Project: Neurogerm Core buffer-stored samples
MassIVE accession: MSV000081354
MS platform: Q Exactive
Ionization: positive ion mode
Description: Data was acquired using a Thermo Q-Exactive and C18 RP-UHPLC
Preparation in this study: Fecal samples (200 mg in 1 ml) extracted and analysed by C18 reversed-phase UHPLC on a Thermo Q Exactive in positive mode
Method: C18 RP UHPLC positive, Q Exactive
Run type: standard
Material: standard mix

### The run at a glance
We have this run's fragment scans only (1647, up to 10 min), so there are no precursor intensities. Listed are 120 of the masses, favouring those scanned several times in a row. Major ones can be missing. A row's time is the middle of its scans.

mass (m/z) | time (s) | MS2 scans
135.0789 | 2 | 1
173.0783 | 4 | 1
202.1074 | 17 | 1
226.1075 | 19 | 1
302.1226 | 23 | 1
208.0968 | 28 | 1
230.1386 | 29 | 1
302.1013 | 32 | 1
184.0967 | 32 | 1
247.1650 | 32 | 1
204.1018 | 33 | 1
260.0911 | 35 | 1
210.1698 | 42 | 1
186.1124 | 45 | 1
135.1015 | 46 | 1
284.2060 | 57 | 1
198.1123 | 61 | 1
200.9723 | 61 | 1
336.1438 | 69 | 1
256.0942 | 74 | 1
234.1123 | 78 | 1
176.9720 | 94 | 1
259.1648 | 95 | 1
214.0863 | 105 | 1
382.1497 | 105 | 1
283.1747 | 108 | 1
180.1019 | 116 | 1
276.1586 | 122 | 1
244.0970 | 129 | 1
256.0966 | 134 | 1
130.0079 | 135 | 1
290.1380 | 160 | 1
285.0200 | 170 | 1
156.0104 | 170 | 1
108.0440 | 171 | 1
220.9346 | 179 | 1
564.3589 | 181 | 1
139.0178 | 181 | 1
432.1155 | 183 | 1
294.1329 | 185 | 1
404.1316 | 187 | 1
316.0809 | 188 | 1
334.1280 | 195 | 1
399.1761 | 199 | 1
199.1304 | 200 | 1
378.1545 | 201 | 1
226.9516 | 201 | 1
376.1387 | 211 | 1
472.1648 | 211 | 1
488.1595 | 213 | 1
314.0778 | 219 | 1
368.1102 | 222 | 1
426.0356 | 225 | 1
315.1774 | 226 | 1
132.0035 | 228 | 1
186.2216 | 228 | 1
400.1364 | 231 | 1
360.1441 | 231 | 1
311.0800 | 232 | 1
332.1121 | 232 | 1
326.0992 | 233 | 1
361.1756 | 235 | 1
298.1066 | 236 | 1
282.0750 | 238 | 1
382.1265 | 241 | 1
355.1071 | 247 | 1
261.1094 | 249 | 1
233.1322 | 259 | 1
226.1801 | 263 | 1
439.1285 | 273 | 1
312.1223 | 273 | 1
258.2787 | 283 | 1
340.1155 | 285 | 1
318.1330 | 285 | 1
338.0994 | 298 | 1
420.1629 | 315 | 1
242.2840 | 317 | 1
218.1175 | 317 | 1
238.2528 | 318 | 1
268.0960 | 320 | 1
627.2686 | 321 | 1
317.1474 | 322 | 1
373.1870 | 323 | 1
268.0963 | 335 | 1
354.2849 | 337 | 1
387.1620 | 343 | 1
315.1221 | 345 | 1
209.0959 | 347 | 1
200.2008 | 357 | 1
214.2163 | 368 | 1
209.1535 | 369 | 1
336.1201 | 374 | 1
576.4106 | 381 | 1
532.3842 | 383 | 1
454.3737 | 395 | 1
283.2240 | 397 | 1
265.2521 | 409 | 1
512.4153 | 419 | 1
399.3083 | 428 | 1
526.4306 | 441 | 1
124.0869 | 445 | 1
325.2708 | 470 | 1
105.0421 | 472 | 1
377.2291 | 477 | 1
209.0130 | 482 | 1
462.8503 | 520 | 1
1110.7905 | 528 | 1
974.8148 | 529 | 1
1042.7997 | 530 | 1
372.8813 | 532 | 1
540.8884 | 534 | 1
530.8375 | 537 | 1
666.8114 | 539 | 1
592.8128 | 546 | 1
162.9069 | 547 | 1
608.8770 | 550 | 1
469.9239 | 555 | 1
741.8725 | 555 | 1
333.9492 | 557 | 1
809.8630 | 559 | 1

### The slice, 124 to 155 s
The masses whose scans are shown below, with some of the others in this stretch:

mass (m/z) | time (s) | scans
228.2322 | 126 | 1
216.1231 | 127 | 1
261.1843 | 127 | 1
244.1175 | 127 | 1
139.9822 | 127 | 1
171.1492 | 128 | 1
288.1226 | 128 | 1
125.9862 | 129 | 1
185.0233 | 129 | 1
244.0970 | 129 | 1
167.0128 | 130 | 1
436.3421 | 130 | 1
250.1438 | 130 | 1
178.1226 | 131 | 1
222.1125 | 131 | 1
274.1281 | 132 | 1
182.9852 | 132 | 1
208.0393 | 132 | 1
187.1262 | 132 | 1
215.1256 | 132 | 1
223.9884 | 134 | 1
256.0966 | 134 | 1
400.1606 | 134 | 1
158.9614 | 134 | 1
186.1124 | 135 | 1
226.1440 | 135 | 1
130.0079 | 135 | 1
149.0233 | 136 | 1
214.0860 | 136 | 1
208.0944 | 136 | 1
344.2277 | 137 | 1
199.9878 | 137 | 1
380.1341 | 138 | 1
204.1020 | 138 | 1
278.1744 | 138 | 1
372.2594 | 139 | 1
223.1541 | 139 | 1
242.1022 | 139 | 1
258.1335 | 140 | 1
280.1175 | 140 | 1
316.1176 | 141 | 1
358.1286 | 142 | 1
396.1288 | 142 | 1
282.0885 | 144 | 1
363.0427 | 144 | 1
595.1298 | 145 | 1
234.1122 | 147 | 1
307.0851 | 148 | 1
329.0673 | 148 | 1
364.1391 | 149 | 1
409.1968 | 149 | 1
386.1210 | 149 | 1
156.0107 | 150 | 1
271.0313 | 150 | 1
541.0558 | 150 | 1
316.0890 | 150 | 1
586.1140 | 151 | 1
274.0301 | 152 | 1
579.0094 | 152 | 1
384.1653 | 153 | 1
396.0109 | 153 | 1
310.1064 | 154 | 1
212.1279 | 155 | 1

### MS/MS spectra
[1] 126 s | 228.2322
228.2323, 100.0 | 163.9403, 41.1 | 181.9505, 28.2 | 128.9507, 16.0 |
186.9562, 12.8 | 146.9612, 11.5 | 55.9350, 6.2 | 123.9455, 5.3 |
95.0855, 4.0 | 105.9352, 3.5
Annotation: Reads as inorganic or metal-containing ion. Estimated probability 0.80.

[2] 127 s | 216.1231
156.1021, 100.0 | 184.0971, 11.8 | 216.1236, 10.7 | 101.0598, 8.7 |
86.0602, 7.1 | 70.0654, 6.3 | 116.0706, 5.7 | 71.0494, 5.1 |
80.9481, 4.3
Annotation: C10H18NO4+; most likely C10H17NO4 as [M+H]+. No structure assigned. Estimated probability 0.93.
Peak assignments: 70.0654: C4H8N+; 71.0494: C4H7O+; 86.0602: C4H8NO+; 101.0598: C5H9O2+; 116.0706: C5H10NO2+; 156.1021: C8H14NO2+; 184.0971: C9H14NO3+; 216.1236: C10H18NO4+ precursor

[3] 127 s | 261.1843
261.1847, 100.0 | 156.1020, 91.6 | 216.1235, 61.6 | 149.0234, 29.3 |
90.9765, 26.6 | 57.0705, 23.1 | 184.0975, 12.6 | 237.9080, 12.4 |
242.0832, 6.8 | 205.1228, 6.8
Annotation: Unknown.

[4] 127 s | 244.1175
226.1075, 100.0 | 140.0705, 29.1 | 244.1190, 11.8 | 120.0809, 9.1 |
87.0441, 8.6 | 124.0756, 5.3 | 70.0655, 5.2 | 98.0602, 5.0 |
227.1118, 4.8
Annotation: C11H18NO5+; most likely C11H17NO5 as [M+H]+. No structure assigned. Estimated probability 0.73.
Peak assignments: 70.0655: C4H8N+; 87.0441: C4H7O2+; 98.0602: C5H8NO+; 120.0809: C8H10N+; 124.0756: C7H10NO+; 140.0705: C7H10NO2+; 226.1075: C11H16NO4+; 244.1190: C11H18NO5+ precursor

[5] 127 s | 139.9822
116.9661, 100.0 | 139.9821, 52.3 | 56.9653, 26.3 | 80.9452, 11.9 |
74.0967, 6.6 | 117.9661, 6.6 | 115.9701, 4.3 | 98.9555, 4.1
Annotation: Reads as inorganic or metal-containing ion. This scan alone may not settle the call. Estimated probability 0.76.

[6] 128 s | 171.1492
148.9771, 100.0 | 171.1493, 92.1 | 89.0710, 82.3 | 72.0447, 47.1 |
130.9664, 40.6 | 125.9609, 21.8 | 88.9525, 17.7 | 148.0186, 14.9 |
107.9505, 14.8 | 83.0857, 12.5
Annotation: Ion formula probably C9H19N2O+.

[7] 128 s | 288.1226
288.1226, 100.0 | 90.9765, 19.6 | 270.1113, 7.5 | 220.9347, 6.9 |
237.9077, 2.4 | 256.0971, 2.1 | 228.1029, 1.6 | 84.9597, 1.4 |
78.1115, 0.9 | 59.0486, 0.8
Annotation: C16H18NO4+; most likely C16H17NO4 as [M+H]+. No structure assigned.

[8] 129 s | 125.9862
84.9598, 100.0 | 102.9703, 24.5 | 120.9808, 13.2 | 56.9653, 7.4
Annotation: Likely calcium adduct ion: CaC3H4NO2+. Estimated probability 0.65.

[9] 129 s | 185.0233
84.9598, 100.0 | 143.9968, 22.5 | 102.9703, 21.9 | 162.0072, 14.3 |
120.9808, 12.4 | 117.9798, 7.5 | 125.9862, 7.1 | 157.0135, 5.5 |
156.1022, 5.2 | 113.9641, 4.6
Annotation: Likely calcium adduct ion: CaC5H9N2O3+. Estimated probability 0.93.

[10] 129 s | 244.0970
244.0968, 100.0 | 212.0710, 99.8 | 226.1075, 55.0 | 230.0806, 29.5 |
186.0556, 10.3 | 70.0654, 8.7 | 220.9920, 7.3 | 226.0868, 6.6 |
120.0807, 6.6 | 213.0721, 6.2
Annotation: Ion formula C14H14NO3+; adduct and structure open. Possibly formed in the source. Estimated probability 0.99.
Peak assignments: 70.0654: C4H8N+; 120.0807: C8H10N+; 186.0556: C11H8NO2+; 212.0710: C13H10NO2+; 226.0868: C14H12NO2+; 230.0806: C13H12NO3+; 244.0968: C14H14NO3+ precursor

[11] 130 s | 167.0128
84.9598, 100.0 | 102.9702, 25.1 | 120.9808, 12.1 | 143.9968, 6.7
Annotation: Reads as inorganic or metal-containing ion. Estimated probability 0.80.

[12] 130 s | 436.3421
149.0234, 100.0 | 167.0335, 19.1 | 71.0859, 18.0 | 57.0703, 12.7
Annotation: C26H46NO4+; most likely C26H42O4 as [M+NH4]+. No structure assigned. Estimated probability 0.92. Class: Benzene and substituted derivatives.
Peak assignments: 57.0703: C4H9+; 71.0859: C5H11+; 149.0234: C8H5O3+; 167.0335: C8H7O4+
Candidates for C26H42O4 [M+NH4]+, with the chance of each: Dinonyl phthalate, CCCCCCCCCOC(=O)c1ccccc1C(=O)OCCCCCCCCC: 0.11; Octyl decyl phthalate, CCCCCCCCCCOC(=O)c1ccccc1C(=O)OCCCCCCCC: 0.05; 1-O-heptyl 2-O-undecyl benzene-1,2-dicarboxylate, CCCCCCCCCCCOC(=O)c1ccccc1C(=O)OCCCCCCC: 0.04; bis(2-ethylheptyl) benzene-1,2-dicarboxylate, CCCCCC(CC)COC(=O)c1ccccc1C(=O)OCC(CC)CCCCC: 0.03; something else: 0.77

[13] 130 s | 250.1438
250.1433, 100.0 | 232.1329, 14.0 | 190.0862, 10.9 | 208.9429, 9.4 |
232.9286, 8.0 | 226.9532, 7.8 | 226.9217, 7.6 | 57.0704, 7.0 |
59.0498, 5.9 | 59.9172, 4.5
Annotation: Ion formula C14H20NO3+; adduct and structure open. Estimated probability 0.91.
Peak assignments: 57.0704: C4H9+; 59.0498: C3H7O+; 190.0862: C11H12NO2+; 232.1329: C14H18NO2+; 250.1433: C14H20NO3+ precursor

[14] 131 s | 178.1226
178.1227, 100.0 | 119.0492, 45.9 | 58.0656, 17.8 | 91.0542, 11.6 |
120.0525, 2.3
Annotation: Ion formula C11H16NO+; adduct and structure open. Estimated probability 1.00. Class: Benzene and substituted derivatives.
Peak assignments: 58.0656: C3H8N+; 91.0542: C7H7+; 119.0492: C8H7O+; 178.1227: C11H16NO+ precursor
Candidates for C11H16NO [M]+, with the chance of each: (3-formylphenyl)methyl-trimethylazanium, C[N+](C)(C)Cc1cccc(C=O)c1: 0.18; (2-formylphenyl)methyl-trimethylazanium, C[N+](C)(C)Cc1ccccc1C=O: 0.18; trimethyl(phenacyl)azanium, C[N+](C)(C)CC(=O)c1ccccc1: 0.16; (4-formylphenyl)methyl-trimethylazanium, C[N+](C)(C)Cc1ccc(C=O)cc1: 0.04; something else: 0.44

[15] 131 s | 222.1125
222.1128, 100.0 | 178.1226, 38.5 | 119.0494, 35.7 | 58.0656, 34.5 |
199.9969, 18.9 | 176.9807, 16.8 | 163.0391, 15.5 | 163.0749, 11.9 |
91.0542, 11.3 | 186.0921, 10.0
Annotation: Ion formula probably C12H16NO3+. Estimated probability 0.77.
Peak assignments: 58.0656: C3H8N+; 91.0542: C7H7+; 119.0494: C8H7O+; 163.0391: C9H7O3+; 163.0749: C10H11O2+; 178.1226: C11H16NO+; 186.0921: C12H12NO+; 222.1128: C12H16NO3+ precursor

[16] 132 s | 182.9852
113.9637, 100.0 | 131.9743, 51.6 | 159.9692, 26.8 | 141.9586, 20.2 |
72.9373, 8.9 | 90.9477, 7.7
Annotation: Reads as inorganic or metal-containing ion. Estimated probability 0.80.

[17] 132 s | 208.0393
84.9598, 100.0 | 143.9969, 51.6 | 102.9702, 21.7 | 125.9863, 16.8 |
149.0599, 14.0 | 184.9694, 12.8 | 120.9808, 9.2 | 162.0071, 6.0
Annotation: Likely calcium adduct ion: CaC7H10N3O2+. This scan alone may not settle the call. Estimated probability 0.79.

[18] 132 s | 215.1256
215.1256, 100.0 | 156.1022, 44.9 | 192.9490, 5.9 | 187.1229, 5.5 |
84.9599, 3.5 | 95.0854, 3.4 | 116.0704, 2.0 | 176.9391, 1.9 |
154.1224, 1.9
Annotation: Unassigned.

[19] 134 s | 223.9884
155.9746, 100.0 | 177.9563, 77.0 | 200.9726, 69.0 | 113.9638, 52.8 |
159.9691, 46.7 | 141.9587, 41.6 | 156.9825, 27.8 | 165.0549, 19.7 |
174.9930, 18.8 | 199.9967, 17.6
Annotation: Reads as inorganic or metal-containing ion. Estimated probability 0.80.

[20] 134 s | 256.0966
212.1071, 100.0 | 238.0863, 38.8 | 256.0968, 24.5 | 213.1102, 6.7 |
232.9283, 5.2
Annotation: C15H14NO3+; most likely C15H13NO3 as [M+H]+. No structure assigned. Estimated probability 0.97.
Peak assignments: 212.1071: C14H14NO+; 238.0863: C15H12NO2+; 256.0968: C15H14NO3+ precursor

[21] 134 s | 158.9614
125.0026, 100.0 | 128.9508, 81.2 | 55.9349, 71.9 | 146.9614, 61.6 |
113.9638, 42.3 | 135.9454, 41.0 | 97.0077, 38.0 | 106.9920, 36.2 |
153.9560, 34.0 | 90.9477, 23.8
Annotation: Reads as salt cluster ion. Estimated probability 0.80.

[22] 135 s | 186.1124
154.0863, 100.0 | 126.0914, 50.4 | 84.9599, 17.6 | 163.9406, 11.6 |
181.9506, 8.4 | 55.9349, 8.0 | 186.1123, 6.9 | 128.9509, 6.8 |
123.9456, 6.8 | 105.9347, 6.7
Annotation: C9H16NO3+; most likely C9H15NO3 as [M+H]+. No structure assigned. Estimated probability 0.96.
Peak assignments: 126.0914: C7H12NO+; 154.0863: C8H12NO2+; 186.1123: C9H16NO3+ precursor
Candidates for C9H15NO3 [M+H]+, with the chance of each: methyl 4-(2-oxopyrrolidin-1-yl)butanoate, COC(=O)CCCN1CCCC1=O: 0.24; something else: 0.76

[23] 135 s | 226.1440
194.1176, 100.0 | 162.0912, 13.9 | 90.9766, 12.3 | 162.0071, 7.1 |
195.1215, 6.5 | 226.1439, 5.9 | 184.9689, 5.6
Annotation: C12H20NO3+; most likely C12H19NO3 as [M+H]+. No structure assigned. Estimated probability 0.98.
Peak assignments: 162.0912: C10H12NO+; 194.1176: C11H16NO2+; 226.1439: C12H20NO3+ precursor

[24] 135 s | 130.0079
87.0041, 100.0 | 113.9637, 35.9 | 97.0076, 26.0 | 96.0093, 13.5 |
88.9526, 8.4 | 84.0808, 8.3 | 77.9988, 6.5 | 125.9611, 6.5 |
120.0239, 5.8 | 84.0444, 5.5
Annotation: Not annotated.

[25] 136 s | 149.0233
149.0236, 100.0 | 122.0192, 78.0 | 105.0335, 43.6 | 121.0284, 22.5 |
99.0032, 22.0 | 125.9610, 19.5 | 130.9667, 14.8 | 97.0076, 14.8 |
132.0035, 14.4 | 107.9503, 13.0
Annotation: Ion formula probably C8H5O3+. This scan alone may not settle the call.

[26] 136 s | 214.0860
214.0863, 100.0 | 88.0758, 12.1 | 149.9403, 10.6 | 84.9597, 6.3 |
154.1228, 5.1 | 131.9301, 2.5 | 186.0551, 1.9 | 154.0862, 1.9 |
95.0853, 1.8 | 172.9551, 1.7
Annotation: Ion formula probably C13H12NO2+. This scan alone may not settle the call.

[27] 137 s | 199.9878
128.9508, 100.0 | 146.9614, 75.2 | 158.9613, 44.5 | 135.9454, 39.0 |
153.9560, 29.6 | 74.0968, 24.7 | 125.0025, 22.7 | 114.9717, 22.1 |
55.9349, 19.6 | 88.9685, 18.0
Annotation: Reads as inorganic or metal-containing ion. Estimated probability 0.80.

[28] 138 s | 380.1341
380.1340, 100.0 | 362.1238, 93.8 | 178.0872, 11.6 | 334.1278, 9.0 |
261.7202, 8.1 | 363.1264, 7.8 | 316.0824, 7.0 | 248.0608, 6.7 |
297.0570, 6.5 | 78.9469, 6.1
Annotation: Ion formula C18H22NO8+; adduct and structure open. This scan alone may not settle the call. Estimated probability 0.92.
Peak assignments: 178.0872: C10H12NO2+; 316.0824: C16H14NO6+; 334.1278: C17H20NO6+; 362.1238: C18H20NO7+; 380.1340: C18H22NO8+ precursor

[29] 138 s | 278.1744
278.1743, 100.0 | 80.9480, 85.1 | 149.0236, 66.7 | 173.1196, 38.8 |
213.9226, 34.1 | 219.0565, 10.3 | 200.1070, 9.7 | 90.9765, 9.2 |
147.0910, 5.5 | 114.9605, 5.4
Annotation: No confident match or formula.

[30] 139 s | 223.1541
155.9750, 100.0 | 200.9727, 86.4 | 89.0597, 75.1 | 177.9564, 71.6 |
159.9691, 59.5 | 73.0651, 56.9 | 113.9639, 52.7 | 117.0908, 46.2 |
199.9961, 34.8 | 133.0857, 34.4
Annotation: Ion formula C10H23O5+; adduct and structure open. Some main peaks are unassigned, so the spectrum may be mixed.

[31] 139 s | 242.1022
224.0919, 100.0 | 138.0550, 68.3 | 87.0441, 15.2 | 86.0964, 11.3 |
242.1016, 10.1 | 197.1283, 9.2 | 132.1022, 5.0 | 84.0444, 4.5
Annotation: C11H16NO5+; most likely C11H15NO5 as [M+H]+. No structure assigned. Estimated probability 0.72.
Peak assignments: 84.0444: C4H6NO+; 86.0964: C5H12N+; 87.0441: C4H7O2+; 138.0550: C7H8NO2+; 224.0919: C11H14NO4+; 242.1016: C11H16NO5+ precursor

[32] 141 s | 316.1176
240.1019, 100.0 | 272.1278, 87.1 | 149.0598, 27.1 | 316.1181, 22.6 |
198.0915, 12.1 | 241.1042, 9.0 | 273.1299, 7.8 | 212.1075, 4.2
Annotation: Ion formula probably C17H18NO5+. Estimated probability 0.52.
Peak assignments: 149.0598: C9H9O2+; 198.0915: C13H12NO+; 212.1075: C14H14NO+; 240.1019: C15H14NO2+; 272.1278: C16H18NO3+; 316.1181: C17H18NO5+ precursor

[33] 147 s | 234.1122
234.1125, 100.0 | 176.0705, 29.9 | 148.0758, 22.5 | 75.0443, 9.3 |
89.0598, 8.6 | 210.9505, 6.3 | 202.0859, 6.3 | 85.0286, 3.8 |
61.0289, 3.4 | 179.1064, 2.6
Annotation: Ion formula C13H16NO3+; adduct and structure open. Estimated probability 1.00.
Peak assignments: 61.0289: C2H5O2+; 75.0443: C3H7O2+; 85.0286: C4H5O2+; 148.0758: C9H10NO+; 176.0705: C10H10NO2+; 179.1064: C11H15O2+; 202.0859: C12H12NO2+; 234.1125: C13H16NO3+ precursor

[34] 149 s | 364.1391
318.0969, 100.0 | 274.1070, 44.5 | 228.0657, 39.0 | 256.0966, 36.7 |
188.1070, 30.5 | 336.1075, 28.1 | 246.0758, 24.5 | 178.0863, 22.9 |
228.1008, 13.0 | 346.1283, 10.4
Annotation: Ion formula C18H22NO7+; adduct and structure open. Estimated probability 0.99.
Peak assignments: 178.0863: C10H12NO2+; 188.1070: C12H14NO+; 228.0657: C13H10NO3+; 228.1008: C14H14NO2+; 246.0758: C13H12NO4+; 256.0966: C15H14NO3+; 274.1070: C15H16NO4+; 318.0969: C16H16NO6+; 336.1075: C16H18NO7+; 346.1283: C18H20NO6+

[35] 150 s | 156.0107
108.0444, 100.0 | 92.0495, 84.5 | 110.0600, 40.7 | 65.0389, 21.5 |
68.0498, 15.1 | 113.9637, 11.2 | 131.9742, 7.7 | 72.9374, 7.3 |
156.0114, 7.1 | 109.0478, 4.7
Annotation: C6H7NO3S, seen as [M+H-H2O]+; assigned to Sulfanilic acid, Nc1ccc(S(=O)(=O)O)cc1. Estimated probability 0.98.
Peak assignments: 65.0389: C5H5+; 68.0498: C4H6N+; 92.0495: C6H6N+ (piece *c1ccc(N)cc1); 108.0444: C6H6NO+; 113.9637: C3NO2S+; 156.0114: C6H6NO2S+ precursor
Candidates for C6H7NO3S [M+H-H2O]+, with the chance of each: Sulfanilic acid, Nc1ccc(S(=O)(=O)O)cc1: 0.98; something else: 0.02

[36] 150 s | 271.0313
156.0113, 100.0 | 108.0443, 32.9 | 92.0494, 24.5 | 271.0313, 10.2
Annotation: Level 2: sulfamethizole | C9H10N4O2S2 | [M+H]+ | Cc1nnc(NS(=O)(=O)c2ccc(N)cc2)s1.
Peak assignments: 92.0494: C6H6N+ (piece *c1ccc(N)cc1); 108.0443: C6H6NO+; 156.0113: C6H6NO2S+ (piece *S(=O)(=O)c1ccc(N)cc1); 271.0313: C9H11N4O2S2+ precursor

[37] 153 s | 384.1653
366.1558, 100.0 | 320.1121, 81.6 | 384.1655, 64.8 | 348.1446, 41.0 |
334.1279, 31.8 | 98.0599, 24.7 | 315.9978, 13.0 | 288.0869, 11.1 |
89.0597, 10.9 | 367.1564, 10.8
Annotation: Formula C18H25NO8 ([M+H]+), rings plus double bonds: 7. No structure assigned.
Peak assignments: 89.0597: C4H9O2+; 98.0599: C5H8NO+; 288.0869: C15H14NO5+; 320.1121: C16H18NO6+; 334.1279: C17H20NO6+; 348.1446: C18H22NO6+; 366.1558: C18H24NO7+; 384.1655: C18H26NO8+ precursor

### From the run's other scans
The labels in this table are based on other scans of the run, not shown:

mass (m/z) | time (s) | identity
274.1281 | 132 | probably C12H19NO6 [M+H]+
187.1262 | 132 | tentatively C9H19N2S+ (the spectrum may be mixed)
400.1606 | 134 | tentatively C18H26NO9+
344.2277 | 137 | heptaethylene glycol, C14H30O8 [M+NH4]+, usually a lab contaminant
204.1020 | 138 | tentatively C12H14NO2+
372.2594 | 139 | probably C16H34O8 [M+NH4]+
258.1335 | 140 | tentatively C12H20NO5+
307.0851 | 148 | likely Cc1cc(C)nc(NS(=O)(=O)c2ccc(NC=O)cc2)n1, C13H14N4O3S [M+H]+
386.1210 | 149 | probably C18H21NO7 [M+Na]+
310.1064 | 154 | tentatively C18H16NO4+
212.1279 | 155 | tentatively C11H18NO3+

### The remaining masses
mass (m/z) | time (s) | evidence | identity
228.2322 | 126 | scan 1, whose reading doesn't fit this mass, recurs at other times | unlabelled (perhaps background, or a peak's tail)
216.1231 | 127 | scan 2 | probably C10H17NO4 [M+H]+
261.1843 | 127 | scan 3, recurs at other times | unlabelled (perhaps background, or a peak's tail)
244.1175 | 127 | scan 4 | probably C11H17NO5 [M+H]+
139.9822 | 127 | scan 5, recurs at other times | probably an inorganic or metal-containing ion (perhaps background, or a peak's tail)
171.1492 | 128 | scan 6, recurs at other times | tentatively C9H19N2O+ (perhaps background, or a peak's tail)
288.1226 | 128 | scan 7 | probably C16H17NO4 [M+H]+
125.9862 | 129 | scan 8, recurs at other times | probably a calcium adduct ion (perhaps background, or a peak's tail)
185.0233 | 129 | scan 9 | probably a calcium adduct ion
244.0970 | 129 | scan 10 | C14H14NO3+
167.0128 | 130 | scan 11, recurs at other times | probably an inorganic or metal-containing ion (perhaps background, or a peak's tail)
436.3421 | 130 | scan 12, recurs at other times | probably C26H42O4 [M+NH4]+ (perhaps background, or a peak's tail)
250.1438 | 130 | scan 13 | C14H20NO3+
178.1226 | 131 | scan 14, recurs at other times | C11H16NO+ (perhaps background, or a peak's tail)
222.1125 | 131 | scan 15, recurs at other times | tentatively C12H16NO3+ (perhaps background, or a peak's tail)
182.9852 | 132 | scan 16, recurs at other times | probably an inorganic or metal-containing ion (perhaps background, or a peak's tail)
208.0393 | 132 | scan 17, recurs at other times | probably a calcium adduct ion (perhaps background, or a peak's tail)
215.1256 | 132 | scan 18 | unlabelled
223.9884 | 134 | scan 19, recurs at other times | probably an inorganic or metal-containing ion (perhaps background, or a peak's tail)
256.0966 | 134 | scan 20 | probably C15H13NO3 [M+H]+
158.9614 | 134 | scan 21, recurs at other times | probably a salt cluster ion (perhaps background, or a peak's tail)
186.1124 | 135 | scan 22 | probably C9H15NO3 [M+H]+
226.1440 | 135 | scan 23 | probably C12H19NO3 [M+H]+
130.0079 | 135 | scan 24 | unlabelled
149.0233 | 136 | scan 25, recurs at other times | tentatively C8H5O3+ (perhaps background, or a peak's tail)
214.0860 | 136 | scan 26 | tentatively C13H12NO2+
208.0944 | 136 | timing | probably [M+Na]+ of the molecule that gives 186.1124 (C9H15NO3)
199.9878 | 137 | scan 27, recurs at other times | probably an inorganic or metal-containing ion (perhaps background, or a peak's tail)
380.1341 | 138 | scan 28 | probably C18H22NO8+
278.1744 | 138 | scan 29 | unlabelled
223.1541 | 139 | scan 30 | probably C10H23O5+ (the spectrum may be mixed)
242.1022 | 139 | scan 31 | probably C11H15NO5 [M+H]+
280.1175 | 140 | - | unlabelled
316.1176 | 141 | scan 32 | tentatively C17H18NO5+
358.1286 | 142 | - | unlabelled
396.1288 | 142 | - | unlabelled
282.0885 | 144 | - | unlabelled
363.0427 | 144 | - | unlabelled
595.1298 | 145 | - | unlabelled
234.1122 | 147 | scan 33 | C13H16NO3+
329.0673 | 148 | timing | probably [M+Na]+ of the molecule that gives 307.0851 (likely Cc1cc(C)nc(NS(=O)(=O)c2ccc(NC=O)cc2)n1)
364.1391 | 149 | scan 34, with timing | probably [M+H]+ of the molecule that gives 386.1210 (C18H21NO7)
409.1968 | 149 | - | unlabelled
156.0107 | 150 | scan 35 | Sulfanilic acid, C6H7NO3S [M+H-H2O]+, usually a lab contaminant
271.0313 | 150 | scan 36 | putatively sulfamethizole, C9H10N4O2S2 [M+H]+, often an added standard
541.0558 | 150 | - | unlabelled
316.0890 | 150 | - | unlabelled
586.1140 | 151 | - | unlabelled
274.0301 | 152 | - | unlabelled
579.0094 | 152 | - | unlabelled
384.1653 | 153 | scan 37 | probably C18H25NO8 [M+H]+
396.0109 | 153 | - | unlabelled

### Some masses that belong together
- At 135 s, 2 masses probably come from one molecule, C9H15NO3: 186.1124 [M+H]+ and 208.0944 [M+Na]+.
- At 148 s, 2 masses probably come from one molecule, likely Cc1cc(C)nc(NS(=O)(=O)c2ccc(NC=O)cc2)n1 (C13H14N4O3S): 307.0851 [M+H]+ and 329.0673 [M+Na]+.
- At 149 s, 2 masses probably come from one molecule, C18H21NO7: 386.1210 [M+Na]+ and 364.1391 [M+H]+.